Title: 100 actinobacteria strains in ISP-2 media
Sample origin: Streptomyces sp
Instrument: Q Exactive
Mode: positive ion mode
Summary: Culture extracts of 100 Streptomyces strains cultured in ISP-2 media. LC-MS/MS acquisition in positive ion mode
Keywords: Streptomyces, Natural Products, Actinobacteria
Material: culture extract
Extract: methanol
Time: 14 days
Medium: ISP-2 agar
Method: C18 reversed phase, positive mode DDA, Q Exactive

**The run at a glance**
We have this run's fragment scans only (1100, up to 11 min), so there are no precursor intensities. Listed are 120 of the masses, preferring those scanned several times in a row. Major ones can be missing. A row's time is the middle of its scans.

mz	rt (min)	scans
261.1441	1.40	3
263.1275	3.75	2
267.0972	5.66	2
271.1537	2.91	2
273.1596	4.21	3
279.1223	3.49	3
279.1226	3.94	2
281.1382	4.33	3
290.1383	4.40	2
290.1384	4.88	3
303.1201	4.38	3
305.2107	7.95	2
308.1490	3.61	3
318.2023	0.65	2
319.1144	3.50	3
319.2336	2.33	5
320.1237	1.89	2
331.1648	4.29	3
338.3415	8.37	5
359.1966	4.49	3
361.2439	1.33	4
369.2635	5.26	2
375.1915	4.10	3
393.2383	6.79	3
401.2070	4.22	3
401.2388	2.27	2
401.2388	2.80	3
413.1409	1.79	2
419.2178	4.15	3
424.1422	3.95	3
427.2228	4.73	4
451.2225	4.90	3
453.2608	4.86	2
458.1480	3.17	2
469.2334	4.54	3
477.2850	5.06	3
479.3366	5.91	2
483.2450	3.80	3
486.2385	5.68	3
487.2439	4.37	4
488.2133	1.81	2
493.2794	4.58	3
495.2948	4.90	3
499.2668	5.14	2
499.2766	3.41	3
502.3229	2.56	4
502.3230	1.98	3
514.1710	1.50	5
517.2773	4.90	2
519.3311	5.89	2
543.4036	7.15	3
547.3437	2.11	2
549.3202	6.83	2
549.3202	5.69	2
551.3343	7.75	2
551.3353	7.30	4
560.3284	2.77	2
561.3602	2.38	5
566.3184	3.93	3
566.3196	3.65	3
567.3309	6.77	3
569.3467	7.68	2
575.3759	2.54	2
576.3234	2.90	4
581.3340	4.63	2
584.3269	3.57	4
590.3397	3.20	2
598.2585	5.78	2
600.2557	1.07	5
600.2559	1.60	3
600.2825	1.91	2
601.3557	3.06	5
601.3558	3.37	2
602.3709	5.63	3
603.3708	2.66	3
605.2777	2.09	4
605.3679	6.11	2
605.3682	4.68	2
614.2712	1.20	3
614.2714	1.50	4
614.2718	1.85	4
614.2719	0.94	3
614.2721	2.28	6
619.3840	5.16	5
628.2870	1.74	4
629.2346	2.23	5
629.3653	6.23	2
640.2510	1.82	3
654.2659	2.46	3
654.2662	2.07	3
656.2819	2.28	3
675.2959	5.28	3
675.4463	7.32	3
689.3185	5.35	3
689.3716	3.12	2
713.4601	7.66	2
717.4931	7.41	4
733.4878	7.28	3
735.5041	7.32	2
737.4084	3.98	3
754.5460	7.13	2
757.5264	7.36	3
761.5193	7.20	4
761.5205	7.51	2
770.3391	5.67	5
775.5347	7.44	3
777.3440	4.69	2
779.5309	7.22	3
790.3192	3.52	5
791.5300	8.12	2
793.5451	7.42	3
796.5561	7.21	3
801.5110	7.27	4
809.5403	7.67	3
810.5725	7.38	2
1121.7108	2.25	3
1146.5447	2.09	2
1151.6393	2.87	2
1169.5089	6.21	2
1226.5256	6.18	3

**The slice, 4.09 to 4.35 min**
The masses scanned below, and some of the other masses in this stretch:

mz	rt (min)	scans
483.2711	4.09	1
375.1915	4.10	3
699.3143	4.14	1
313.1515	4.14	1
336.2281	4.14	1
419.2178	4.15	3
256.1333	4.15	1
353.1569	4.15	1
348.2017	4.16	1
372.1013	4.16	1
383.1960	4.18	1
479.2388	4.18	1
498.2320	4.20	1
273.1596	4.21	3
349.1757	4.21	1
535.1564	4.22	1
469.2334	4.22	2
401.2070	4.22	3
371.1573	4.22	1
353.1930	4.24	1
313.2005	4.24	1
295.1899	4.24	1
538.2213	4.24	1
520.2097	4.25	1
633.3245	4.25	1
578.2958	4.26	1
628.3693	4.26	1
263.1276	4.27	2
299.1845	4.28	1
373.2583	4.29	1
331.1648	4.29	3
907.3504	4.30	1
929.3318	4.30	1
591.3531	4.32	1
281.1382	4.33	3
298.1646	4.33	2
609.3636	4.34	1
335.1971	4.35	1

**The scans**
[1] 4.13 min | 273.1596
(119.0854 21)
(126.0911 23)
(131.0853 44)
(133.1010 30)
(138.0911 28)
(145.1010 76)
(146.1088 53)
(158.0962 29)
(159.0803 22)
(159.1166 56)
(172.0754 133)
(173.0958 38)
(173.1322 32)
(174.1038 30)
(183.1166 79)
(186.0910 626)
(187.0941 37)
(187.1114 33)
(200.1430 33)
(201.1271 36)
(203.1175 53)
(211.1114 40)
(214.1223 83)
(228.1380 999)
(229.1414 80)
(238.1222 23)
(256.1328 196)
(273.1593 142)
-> Composition C16H21N2O2+; not identified further. (p = 1.00). Likely class: Fatty Acyls.
Annotated peaks: 273.1593: C16H21N2O2+ precursor | 256.1328: C16H18NO2+ | 228.1380: C15H18NO+ | 214.1223: C14H16NO+ | 203.1175: C12H15N2O+ | 186.0910: C12H12NO+ | 183.1166: C14H15+ | 172.0754: C11H10NO+ | 159.1166: C12H15+ | 145.1010: C11H13+ | 131.0853: C10H11+

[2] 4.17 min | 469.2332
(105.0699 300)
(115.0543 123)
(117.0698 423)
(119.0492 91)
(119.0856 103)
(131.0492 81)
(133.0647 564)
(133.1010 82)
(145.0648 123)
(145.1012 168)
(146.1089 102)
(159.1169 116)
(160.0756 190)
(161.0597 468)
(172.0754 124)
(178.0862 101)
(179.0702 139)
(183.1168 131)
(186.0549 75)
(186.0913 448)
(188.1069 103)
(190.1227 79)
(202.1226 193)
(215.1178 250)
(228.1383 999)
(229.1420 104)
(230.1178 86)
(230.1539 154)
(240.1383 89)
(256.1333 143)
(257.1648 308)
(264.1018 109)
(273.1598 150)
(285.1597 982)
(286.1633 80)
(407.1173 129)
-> Ion C26H33N2O6+, likely [M+H]+ of C26H32N2O6; structure open. (p = 0.83).
Annotated peaks: 285.1597: C17H21N2O2+ | 273.1598: C16H21N2O2+ | 264.1018: C17H14NO2+ | 257.1648: C16H21N2O+ | 256.1333: C16H18NO2+ | 240.1383: C16H18NO+ | 230.1539: C15H20NO+ | 230.1178: C14H16NO2+ | 228.1383: C15H18NO+ | 215.1178: C13H15N2O+ | 202.1226: C13H16NO+ | 190.1227: C12H16NO+ | 188.1069: C12H14NO+ | 186.0913: C12H12NO+ | 186.0549: C11H8NO2+ | 183.1168: C14H15+ | 179.0702: C10H11O3+ | 178.0862: C10H12NO2+ | 172.0754: C11H10NO+ | 161.0597: C10H9O2+ | 160.0756: C10H10NO+ | 159.1169: C12H15+ | 146.1089: C11H14+• | 145.1012: C11H13+ | 145.0648: C10H9O+ | 133.1010: C10H13+ | 133.0647: C9H9O+ | 131.0492: C9H7O+ | 119.0856: C9H11+ | 119.0492: C8H7O+ | 117.0698: C9H9+ | 115.0543: C9H7+ | 105.0699: C8H9+

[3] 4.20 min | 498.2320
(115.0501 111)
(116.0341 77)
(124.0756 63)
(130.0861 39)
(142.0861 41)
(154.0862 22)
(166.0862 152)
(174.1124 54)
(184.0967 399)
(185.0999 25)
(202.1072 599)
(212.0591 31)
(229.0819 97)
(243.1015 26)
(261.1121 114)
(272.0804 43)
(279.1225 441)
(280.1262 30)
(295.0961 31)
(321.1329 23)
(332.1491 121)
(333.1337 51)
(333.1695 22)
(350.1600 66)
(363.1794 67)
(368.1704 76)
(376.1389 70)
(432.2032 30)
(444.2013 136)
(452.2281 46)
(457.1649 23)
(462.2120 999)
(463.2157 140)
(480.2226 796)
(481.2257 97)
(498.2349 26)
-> Best ion formula, uncertain: C24H36NO10+. (p = 0.53).
Annotated peaks: 498.2349: C24H36NO10+ precursor | 480.2226: C24H34NO9+ | 462.2120: C24H32NO8+ | 452.2281: C23H34NO8+ | 444.2013: C24H30NO7+ | 368.1704: C18H26NO7+ | 363.1794: C20H27O6+ | 350.1600: C18H24NO6+ | 333.1337: C18H21O6+ | 332.1491: C18H22NO5+ | 279.1225: C15H19O5+ | 261.1121: C15H17O4+ | 202.1072: C9H16NO4+ | 184.0967: C9H14NO3+ | 174.1124: C8H16NO3+ | 166.0862: C9H12NO2+ | 142.0861: C7H12NO2+ | 124.0756: C7H10NO+ | 116.0341: C4H6NO3+

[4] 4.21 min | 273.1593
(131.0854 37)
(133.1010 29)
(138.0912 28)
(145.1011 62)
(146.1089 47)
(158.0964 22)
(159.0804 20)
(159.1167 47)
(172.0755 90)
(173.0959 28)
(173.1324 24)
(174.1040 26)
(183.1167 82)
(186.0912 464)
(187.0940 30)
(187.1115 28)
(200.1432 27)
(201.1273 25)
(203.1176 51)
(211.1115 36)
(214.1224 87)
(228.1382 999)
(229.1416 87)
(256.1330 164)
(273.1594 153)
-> Composition C16H21N2O2+; not identified further. (p = 1.00).
Annotated peaks: 273.1594: C16H21N2O2+ precursor | 256.1330: C16H18NO2+ | 228.1382: C15H18NO+ | 214.1224: C14H16NO+ | 203.1176: C12H15N2O+ | 186.0912: C12H12NO+ | 183.1167: C14H15+ | 172.0755: C11H10NO+ | 159.1167: C12H15+ | 145.1011: C11H13+

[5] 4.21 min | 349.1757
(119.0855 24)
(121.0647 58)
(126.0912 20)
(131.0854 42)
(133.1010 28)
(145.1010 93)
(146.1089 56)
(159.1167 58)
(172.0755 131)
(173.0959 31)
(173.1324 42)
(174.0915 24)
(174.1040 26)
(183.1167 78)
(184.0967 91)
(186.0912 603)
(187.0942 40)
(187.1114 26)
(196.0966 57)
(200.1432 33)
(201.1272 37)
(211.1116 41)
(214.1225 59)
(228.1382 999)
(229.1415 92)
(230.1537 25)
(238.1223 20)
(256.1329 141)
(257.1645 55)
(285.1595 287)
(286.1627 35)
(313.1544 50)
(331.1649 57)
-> Ion C18H25N2O5+, likely [M+H]+ of C18H24N2O5; structure open. (p = 0.97).
Annotated peaks: 331.1649: C18H23N2O4+ | 313.1544: C18H21N2O3+ | 285.1595: C17H21N2O2+ | 257.1645: C16H21N2O+ | 256.1329: C16H18NO2+ | 228.1382: C15H18NO+ | 214.1225: C14H16NO+ | 211.1116: C15H15O+ | 196.0966: C10H14NO3+ | 186.0912: C12H12NO+ | 184.0967: C9H14NO3+ | 183.1167: C14H15+ | 173.1324: C13H17+ | 172.0755: C11H10NO+ | 159.1167: C12H15+ | 145.1010: C11H13+ | 131.0854: C10H11+ | 121.0647: C8H9O+

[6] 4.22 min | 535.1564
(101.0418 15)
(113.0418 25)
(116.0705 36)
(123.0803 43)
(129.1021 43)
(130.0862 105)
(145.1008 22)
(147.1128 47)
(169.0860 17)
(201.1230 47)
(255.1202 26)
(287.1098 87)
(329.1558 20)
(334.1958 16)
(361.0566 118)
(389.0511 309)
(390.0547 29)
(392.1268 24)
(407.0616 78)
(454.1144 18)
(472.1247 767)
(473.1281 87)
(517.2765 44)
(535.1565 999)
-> Fragments with one fitting formula: 147.1128 C6H15N2O2+, 130.0862 C6H12NO2+, 129.1021 C6H13N2O+. Tentative formulas, best first: C25H31N2O7S2+, score 0.13; C25H23N6O8+, score 0.09.

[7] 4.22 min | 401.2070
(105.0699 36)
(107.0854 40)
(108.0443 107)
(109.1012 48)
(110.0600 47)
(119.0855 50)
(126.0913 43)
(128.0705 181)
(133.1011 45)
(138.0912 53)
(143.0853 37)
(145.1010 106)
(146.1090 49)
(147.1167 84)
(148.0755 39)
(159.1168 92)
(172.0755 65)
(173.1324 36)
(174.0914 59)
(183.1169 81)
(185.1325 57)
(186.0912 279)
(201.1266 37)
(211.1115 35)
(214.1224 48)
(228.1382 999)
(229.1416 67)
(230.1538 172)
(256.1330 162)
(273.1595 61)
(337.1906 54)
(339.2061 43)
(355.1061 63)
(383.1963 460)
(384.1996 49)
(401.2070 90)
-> Ion C22H29N2O5+, likely [M+H]+ of C22H28N2O5; structure open. (p = 0.85).
Annotated peaks: 401.2070: C22H29N2O5+ precursor | 383.1963: C22H27N2O4+ | 339.2061: C21H27N2O2+ | 337.1906: C21H25N2O2+ | 273.1595: C16H21N2O2+ | 256.1330: C16H18NO2+ | 230.1538: C15H20NO+ | 228.1382: C15H18NO+ | 214.1224: C14H16NO+ | 186.0912: C12H12NO+ | 185.1325: C14H17+ | 183.1169: C14H15+ | 174.0914: C11H12NO+ | 172.0755: C11H10NO+ | 159.1168: C12H15+ | 147.1167: C11H15+ | 145.1010: C11H13+ | 138.0912: C8H12NO+ | 133.1011: C10H13+ | 128.0705: C6H10NO2+ | 126.0913: C7H12NO+ | 119.0855: C9H11+ | 110.0600: C6H8NO+ | 109.1012: C8H13+ | 108.0443: C6H6NO+

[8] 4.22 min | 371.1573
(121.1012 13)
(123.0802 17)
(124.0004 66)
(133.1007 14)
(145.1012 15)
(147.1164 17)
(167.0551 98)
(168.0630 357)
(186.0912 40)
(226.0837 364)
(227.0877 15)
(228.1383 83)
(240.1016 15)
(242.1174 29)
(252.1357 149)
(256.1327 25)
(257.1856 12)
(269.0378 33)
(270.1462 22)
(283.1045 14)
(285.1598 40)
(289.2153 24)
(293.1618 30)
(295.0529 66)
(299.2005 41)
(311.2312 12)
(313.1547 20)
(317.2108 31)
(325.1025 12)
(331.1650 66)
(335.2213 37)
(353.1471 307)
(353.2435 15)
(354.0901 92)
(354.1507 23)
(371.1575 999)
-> Comes out with scan 5, and together they fit one molecule, C18H24N2O5, as [M+H]+ there and [M+Na]+ here. So this ion is probably C18H24N2NaO5+.
Annotated peaks: 371.1575: C18H24N2NaO5+ precursor | 353.1471: C18H22N2NaO4+ | 331.1650: C18H23N2O4+ | 313.1547: C18H21N2O3+ | 293.1618: C17H22N2NaO+ | 285.1598: C17H21N2O2+ | 270.1462: C15H21NNaO2+ | 256.1327: C16H18NO2+ | 252.1357: C15H19NNaO+ | 242.1174: C15H16NO2+ | 240.1016: C15H14NO2+ | 228.1383: C15H18NO+ | 226.0837: C12H13NNaO2+ | 186.0912: C12H12NO+ | 168.0630: C6H11NNaO3+ | 147.1164: C11H15+ | 145.1012: C11H13+ | 124.0004: C3H3NNaO3+

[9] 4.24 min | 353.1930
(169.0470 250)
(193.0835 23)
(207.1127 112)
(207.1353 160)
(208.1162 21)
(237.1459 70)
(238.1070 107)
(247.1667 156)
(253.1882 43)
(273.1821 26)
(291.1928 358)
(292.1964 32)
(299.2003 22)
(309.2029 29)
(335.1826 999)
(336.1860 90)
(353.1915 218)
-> Best ion formula, uncertain: C17H30NaO6+. (p = 0.57).
Annotated peaks: 353.1915: C17H30NaO6+ precursor | 335.1826: C17H28NaO5+ | 291.1928: C16H28NaO3+ | 247.1667: C14H24NaO2+ | 237.1459: C12H22NaO3+ | 207.1353: C11H20NaO2+ | 169.0470: C6H10NaO4+

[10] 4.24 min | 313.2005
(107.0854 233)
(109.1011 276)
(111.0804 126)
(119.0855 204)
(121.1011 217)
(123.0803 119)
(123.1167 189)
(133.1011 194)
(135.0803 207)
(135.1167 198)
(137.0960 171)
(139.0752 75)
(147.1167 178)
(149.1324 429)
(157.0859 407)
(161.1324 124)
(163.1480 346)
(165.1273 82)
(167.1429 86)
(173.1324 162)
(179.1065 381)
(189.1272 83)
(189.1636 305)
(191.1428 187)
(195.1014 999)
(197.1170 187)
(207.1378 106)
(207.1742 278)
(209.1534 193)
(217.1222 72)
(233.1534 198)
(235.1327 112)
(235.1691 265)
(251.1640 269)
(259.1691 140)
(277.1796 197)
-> Best ion formula, uncertain: C17H29O5+. (p = 0.83).
Annotated peaks: 277.1796: C17H25O3+ | 259.1691: C17H23O2+ | 251.1640: C15H23O3+ | 235.1691: C15H23O2+ | 235.1327: C14H19O3+ | 233.1534: C15H21O2+ | 217.1222: C14H17O2+ | 209.1534: C13H21O2+ | 207.1742: C14H23O+ | 207.1378: C13H19O2+ | 197.1170: C11H17O3+ | 195.1014: C11H15O3+ | 191.1428: C13H19O+ | 189.1636: C14H21+ | 179.1065: C11H15O2+ | 167.1429: C11H19O+ | 165.1273: C11H17O+ | 163.1480: C12H19+ | 161.1324: C12H17+ | 157.0859: C8H13O3+ | 149.1324: C11H17+ | 147.1167: C11H15+ | 139.0752: C8H11O2+ | 137.0960: C9H13O+ | 135.1167: C10H15+ | 135.0803: C9H11O+ | 133.1011: C10H13+ | 123.1167: C9H15+ | 121.1011: C9H13+ | 119.0855: C9H11+ | 111.0804: C7H11O+ | 109.1011: C8H13+ | 107.0854: C8H11+

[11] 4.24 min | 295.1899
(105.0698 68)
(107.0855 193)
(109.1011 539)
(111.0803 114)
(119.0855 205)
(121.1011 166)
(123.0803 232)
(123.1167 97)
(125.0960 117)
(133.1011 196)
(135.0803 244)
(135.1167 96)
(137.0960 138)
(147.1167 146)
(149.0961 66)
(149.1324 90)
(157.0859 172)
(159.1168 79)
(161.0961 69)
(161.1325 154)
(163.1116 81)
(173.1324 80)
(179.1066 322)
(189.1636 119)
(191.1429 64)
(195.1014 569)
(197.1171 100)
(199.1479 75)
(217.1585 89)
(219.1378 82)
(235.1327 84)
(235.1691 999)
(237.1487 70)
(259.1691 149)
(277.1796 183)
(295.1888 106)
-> Composition C17H27O4+; not identified further. (p = 0.99).
Annotated peaks: 295.1888: C17H27O4+ precursor | 277.1796: C17H25O3+ | 259.1691: C17H23O2+ | 237.1487: C14H21O3+ | 235.1691: C15H23O2+ | 235.1327: C14H19O3+ | 219.1378: C14H19O2+ | 217.1585: C15H21O+ | 199.1479: C15H19+ | 197.1171: C11H17O3+ | 195.1014: C11H15O3+ | 191.1429: C13H19O+ | 189.1636: C14H21+ | 179.1066: C11H15O2+ | 173.1324: C13H17+ | 163.1116: C11H15O+ | 161.1325: C12H17+ | 161.0961: C11H13O+ | 159.1168: C12H15+ | 157.0859: C8H13O3+ | 149.1324: C11H17+ | 149.0961: C10H13O+ | 147.1167: C11H15+ | 137.0960: C9H13O+ | 135.1167: C10H15+ | 135.0803: C9H11O+ | 133.1011: C10H13+ | 125.0960: C8H13O+ | 123.1167: C9H15+ | 121.1011: C9H13+ | 119.0855: C9H11+ | 111.0803: C7H11O+ | 109.1011: C8H13+ | 107.0855: C8H11+ | 105.0698: C8H9+

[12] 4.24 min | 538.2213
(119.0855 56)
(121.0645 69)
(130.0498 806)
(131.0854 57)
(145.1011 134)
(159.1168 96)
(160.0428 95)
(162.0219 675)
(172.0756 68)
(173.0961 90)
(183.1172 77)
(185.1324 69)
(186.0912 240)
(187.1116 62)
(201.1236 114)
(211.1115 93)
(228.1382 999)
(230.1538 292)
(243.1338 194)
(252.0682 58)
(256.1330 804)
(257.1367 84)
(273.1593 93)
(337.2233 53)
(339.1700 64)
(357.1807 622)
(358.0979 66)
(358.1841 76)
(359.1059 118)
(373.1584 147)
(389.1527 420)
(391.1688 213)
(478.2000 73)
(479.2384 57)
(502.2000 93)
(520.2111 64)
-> Ion C25H36N3O8S+, likely [M+H]+ of C25H35N3O8S; structure open. (p = 0.92). Likely class: Carboxylic acids and derivatives.
Annotated peaks: 520.2111: C25H34N3O7S+ | 502.2000: C25H32N3O6S+ | 479.2384: C24H35N2O8+ | 478.2000: C23H32N3O6S+ | 391.1688: C20H27N2O4S+ | 389.1527: C20H25N2O4S+ | 373.1584: C20H25N2O3S+ | 359.1059: C18H19N2O4S+ | 357.1807: C20H25N2O4+ | 339.1700: C20H23N2O3+ | 273.1593: C16H21N2O2+ | 252.0682: C12H14NO3S+ | 243.1338: C11H19N2O4+ | 230.1538: C15H20NO+ | 228.1382: C15H18NO+ | 201.1236: C9H17N2O3+ | 187.1116: C13H15O+ | 186.0912: C12H12NO+ | 185.1324: C14H17+ | 183.1172: C14H15+ | 173.0961: C12H13O+ | 172.0756: C11H10NO+ | 162.0219: C5H8NO3S+ | 160.0428: C6H10NO2S+ | 159.1168: C12H15+ | 145.1011: C11H13+ | 131.0854: C10H11+ | 130.0498: C5H8NO3+ | 121.0645: C8H9O+ | 119.0855: C9H11+

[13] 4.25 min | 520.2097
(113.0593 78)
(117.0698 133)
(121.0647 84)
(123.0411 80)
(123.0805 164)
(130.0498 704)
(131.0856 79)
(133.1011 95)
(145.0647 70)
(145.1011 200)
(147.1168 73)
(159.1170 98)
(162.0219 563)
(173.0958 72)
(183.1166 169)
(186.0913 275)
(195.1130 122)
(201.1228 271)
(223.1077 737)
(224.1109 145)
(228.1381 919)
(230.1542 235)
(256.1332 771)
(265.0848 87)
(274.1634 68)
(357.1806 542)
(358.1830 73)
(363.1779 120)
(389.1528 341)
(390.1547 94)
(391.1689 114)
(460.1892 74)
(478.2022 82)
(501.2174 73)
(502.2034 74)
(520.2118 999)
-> Appears at about the same time as scan 12, and together they fit one molecule, C25H35N3O8S, as [M+H]+ there and [M+H-H2O]+ here. The ion is then C25H34N3O7S+.
Annotated peaks: 520.2118: C25H34N3O7S+ precursor | 460.1892: C23H30N3O5S+ | 391.1689: C20H27N2O4S+ | 389.1528: C20H25N2O4S+ | 363.1779: C24H27OS+ | 357.1806: C20H25N2O4+ | 230.1542: C15H20NO+ | 228.1381: C15H18NO+ | 223.1077: C11H15N2O3+ | 201.1228: C9H17N2O3+ | 195.1130: C10H15N2O2+ | 186.0913: C12H12NO+ | 183.1166: C14H15+ | 173.0958: C12H13O+ | 162.0219: C5H8NO3S+ | 159.1170: C12H15+ | 147.1168: C11H15+ | 145.1011: C11H13+ | 145.0647: C10H9O+ | 133.1011: C10H13+ | 131.0856: C10H11+ | 130.0498: C5H8NO3+ | 121.0647: C8H9O+ | 117.0698: C9H9+ | 113.0593: C6H9O2+

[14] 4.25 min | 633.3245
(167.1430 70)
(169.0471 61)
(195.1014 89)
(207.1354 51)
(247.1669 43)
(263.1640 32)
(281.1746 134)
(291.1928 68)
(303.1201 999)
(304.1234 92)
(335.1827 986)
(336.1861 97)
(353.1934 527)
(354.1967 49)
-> Fragments with one fitting formula: 167.1430 C11H19O+. Tentative formulas, best first: C32H50NaO11+, score 0.24.

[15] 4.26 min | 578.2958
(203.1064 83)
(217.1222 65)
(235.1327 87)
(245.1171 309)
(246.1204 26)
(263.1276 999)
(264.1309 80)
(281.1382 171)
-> Ion C30H44NO10+, likely [M+NH4]+ of C30H40O10; structure open. (p = 0.91). Likely class: Prenol lipids.
Possible structures for C30H40O10 [M+NH4]+ (probability): aspergilloid A, CC(C)C1CCC2=C(C(=O)OC2)C1C=C(CO)C(=O)OCC1(O)CCC(C(C)C)C2C=C(C(=O)O)COC(=O)C21 (0.43) | Divirensol G, CC(C)C1CCC2=C(C(=O)OC2)C1C=C(CO)C(=O)OC12CCC(C(C)C)C(C=C(CO)C(=O)O)C1C(=O)OC2 (0.22) | CC(C)C1CCC(O)(COC(=O)C2=CC3C(C(C)C)CCC4(CO4)C3C(=O)OC2)C2C(=O)OCC(C(=O)O)=CC12 (0.15) | other (0.20)
Annotated peaks: 281.1382: C15H21O5+ | 263.1276: C15H19O4+ | 245.1171: C15H17O3+ | 235.1327: C14H19O3+ | 217.1222: C14H17O2+ | 203.1064: C13H15O2+

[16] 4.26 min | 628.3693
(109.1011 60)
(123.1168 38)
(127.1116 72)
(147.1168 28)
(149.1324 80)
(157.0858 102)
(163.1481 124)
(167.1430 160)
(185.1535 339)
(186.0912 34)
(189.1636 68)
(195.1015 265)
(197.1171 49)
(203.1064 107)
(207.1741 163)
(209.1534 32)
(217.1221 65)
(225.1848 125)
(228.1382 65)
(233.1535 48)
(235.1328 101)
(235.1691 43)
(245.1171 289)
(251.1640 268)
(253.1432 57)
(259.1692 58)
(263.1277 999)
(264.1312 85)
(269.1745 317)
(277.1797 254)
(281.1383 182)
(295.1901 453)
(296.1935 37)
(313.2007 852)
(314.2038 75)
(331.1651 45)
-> Tentative formulas, best first: C32H54NO11+, score 0.66. If right, neutral C32H50O11, [M+NH4]+. If C32H54NO11+: assigned ions: 313.2007 C17H29O5+, 295.1901 C17H27O4+, 281.1383 C15H21O5+, 277.1797 C17H25O3+, 269.1745 C15H25O4+, 263.1277 C15H19O4+, 259.1692 C17H23O2+, 253.1432 C14H21O4+, 251.1640 C15H23O3+, 245.1171 C15H17O3+, 235.1691 C15H23O2+, 235.1328 C14H19O3+, 233.1535 C15H21O2+, 228.1382 C15H18NO+, 225.1848 C14H25O2+, 217.1221 C14H17O2+, 207.1741 C14H23O+, 203.1064 C13H15O2+, 197.1171 C11H17O3+, 195.1015 C11H15O3+, 189.1636 C14H21+, 185.1535 C11H21O2+, 167.1430 C11H19O+, 163.1481 C12H19+, 157.0858 C8H13O3+, 149.1324 C11H17+, 127.1116 C8H15O+, 109.1011 C8H13+.

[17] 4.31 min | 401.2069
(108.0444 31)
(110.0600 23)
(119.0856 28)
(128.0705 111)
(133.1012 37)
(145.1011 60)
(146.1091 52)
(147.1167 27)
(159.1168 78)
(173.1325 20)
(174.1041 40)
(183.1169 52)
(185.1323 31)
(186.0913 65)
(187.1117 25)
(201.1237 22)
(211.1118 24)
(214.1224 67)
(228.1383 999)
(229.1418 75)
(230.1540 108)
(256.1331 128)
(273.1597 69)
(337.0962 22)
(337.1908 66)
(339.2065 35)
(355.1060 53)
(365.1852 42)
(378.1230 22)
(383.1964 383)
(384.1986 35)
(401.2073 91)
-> Ion C22H29N2O5+, likely [M+H]+ of C22H28N2O5; structure open. (p = 0.84).
Annotated peaks: 401.2073: C22H29N2O5+ precursor | 383.1964: C22H27N2O4+ | 365.1852: C22H25N2O3+ | 337.1908: C21H25N2O2+ | 273.1597: C16H21N2O2+ | 256.1331: C16H18NO2+ | 230.1540: C15H20NO+ | 228.1383: C15H18NO+ | 214.1224: C14H16NO+ | 186.0913: C12H12NO+ | 183.1169: C14H15+ | 159.1168: C12H15+ | 145.1011: C11H13+ | 128.0705: C6H10NO2+

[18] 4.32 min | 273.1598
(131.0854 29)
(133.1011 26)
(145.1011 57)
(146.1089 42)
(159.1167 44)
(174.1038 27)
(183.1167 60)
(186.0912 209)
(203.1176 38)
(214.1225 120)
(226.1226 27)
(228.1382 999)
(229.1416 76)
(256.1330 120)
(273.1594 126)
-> Composition C16H21N2O2+; not identified further. (p = 1.00). Likely class: Fatty Acyls.
Annotated peaks: 273.1594: C16H21N2O2+ precursor | 256.1330: C16H18NO2+ | 228.1382: C15H18NO+ | 214.1225: C14H16NO+ | 186.0912: C12H12NO+ | 183.1167: C14H15+ | 159.1167: C12H15+ | 145.1011: C11H13+

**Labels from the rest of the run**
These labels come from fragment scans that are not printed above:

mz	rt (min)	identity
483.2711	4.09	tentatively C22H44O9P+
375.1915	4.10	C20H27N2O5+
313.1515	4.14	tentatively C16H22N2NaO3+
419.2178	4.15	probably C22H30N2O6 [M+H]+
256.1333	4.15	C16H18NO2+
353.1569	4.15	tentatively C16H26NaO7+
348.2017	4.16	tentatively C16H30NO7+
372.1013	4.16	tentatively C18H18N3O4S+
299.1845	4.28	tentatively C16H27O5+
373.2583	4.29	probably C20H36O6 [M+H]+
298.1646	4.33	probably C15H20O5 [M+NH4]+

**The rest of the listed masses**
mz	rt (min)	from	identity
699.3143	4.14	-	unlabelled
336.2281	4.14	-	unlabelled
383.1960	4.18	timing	probably [M+H-2H2O]+ of the molecule that gives 419.2178 (C22H30N2O6)
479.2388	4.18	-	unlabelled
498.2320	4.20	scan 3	tentatively C24H36NO10+
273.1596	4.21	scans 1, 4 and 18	C16H21N2O2+
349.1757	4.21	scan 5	probably C18H24N2O5 [M+H]+
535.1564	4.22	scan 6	unlabelled
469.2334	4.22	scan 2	probably C26H32N2O6 [M+H]+
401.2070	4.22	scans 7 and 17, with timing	probably [M+H-H2O]+ of the molecule that gives 419.2178 (C22H30N2O6)
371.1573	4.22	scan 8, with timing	probably [M+Na]+ of the molecule that gives 349.1757 (C18H24N2O5)
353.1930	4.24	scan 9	tentatively C17H30NaO6+
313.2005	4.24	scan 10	tentatively C17H29O5+
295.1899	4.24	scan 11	C17H27O4+
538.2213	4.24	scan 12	probably C25H35N3O8S [M+H]+
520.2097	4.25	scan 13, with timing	probably [M+H-H2O]+ of the molecule that gives 538.2213 (C25H35N3O8S)
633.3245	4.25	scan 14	unlabelled
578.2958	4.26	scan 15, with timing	probably [2M+NH4]+ of the molecule that gives 298.1646 (C15H20O5)
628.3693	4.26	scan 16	unlabelled
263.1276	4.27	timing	probably [M+H-H2O]+ of the molecule that gives 298.1646 (C15H20O5)
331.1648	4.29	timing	probably [M+H-H2O]+ of the molecule that gives 349.1757 (C18H24N2O5)
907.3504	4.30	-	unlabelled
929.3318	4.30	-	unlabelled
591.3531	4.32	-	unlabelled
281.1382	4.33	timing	probably [M+H]+ of the molecule that gives 298.1646 (C15H20O5)
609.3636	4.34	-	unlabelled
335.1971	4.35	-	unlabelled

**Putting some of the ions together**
- At 4.15 min, 3 masses probably come from one molecule, C22H30N2O6: 419.2178 [M+H]+, 401.2070 [M+H-H2O]+ and 383.1960 [M+H-2H2O]+.
- At 4.21 min, 3 masses probably come from one molecule, C18H24N2O5: 349.1757 [M+H]+, 371.1573 [M+Na]+ and 331.1648 [M+H-H2O]+.
- At 4.24 min, 2 masses probably come from one molecule, C25H35N3O8S: 538.2213 [M+H]+ and 520.2097 [M+H-H2O]+.
- At 4.33 min, 4 masses probably come from one molecule, C15H20O5: 298.1646 [M+NH4]+, 281.1382 [M+H]+, 263.1276 [M+H-H2O]+ and 578.2958 [2M+NH4]+.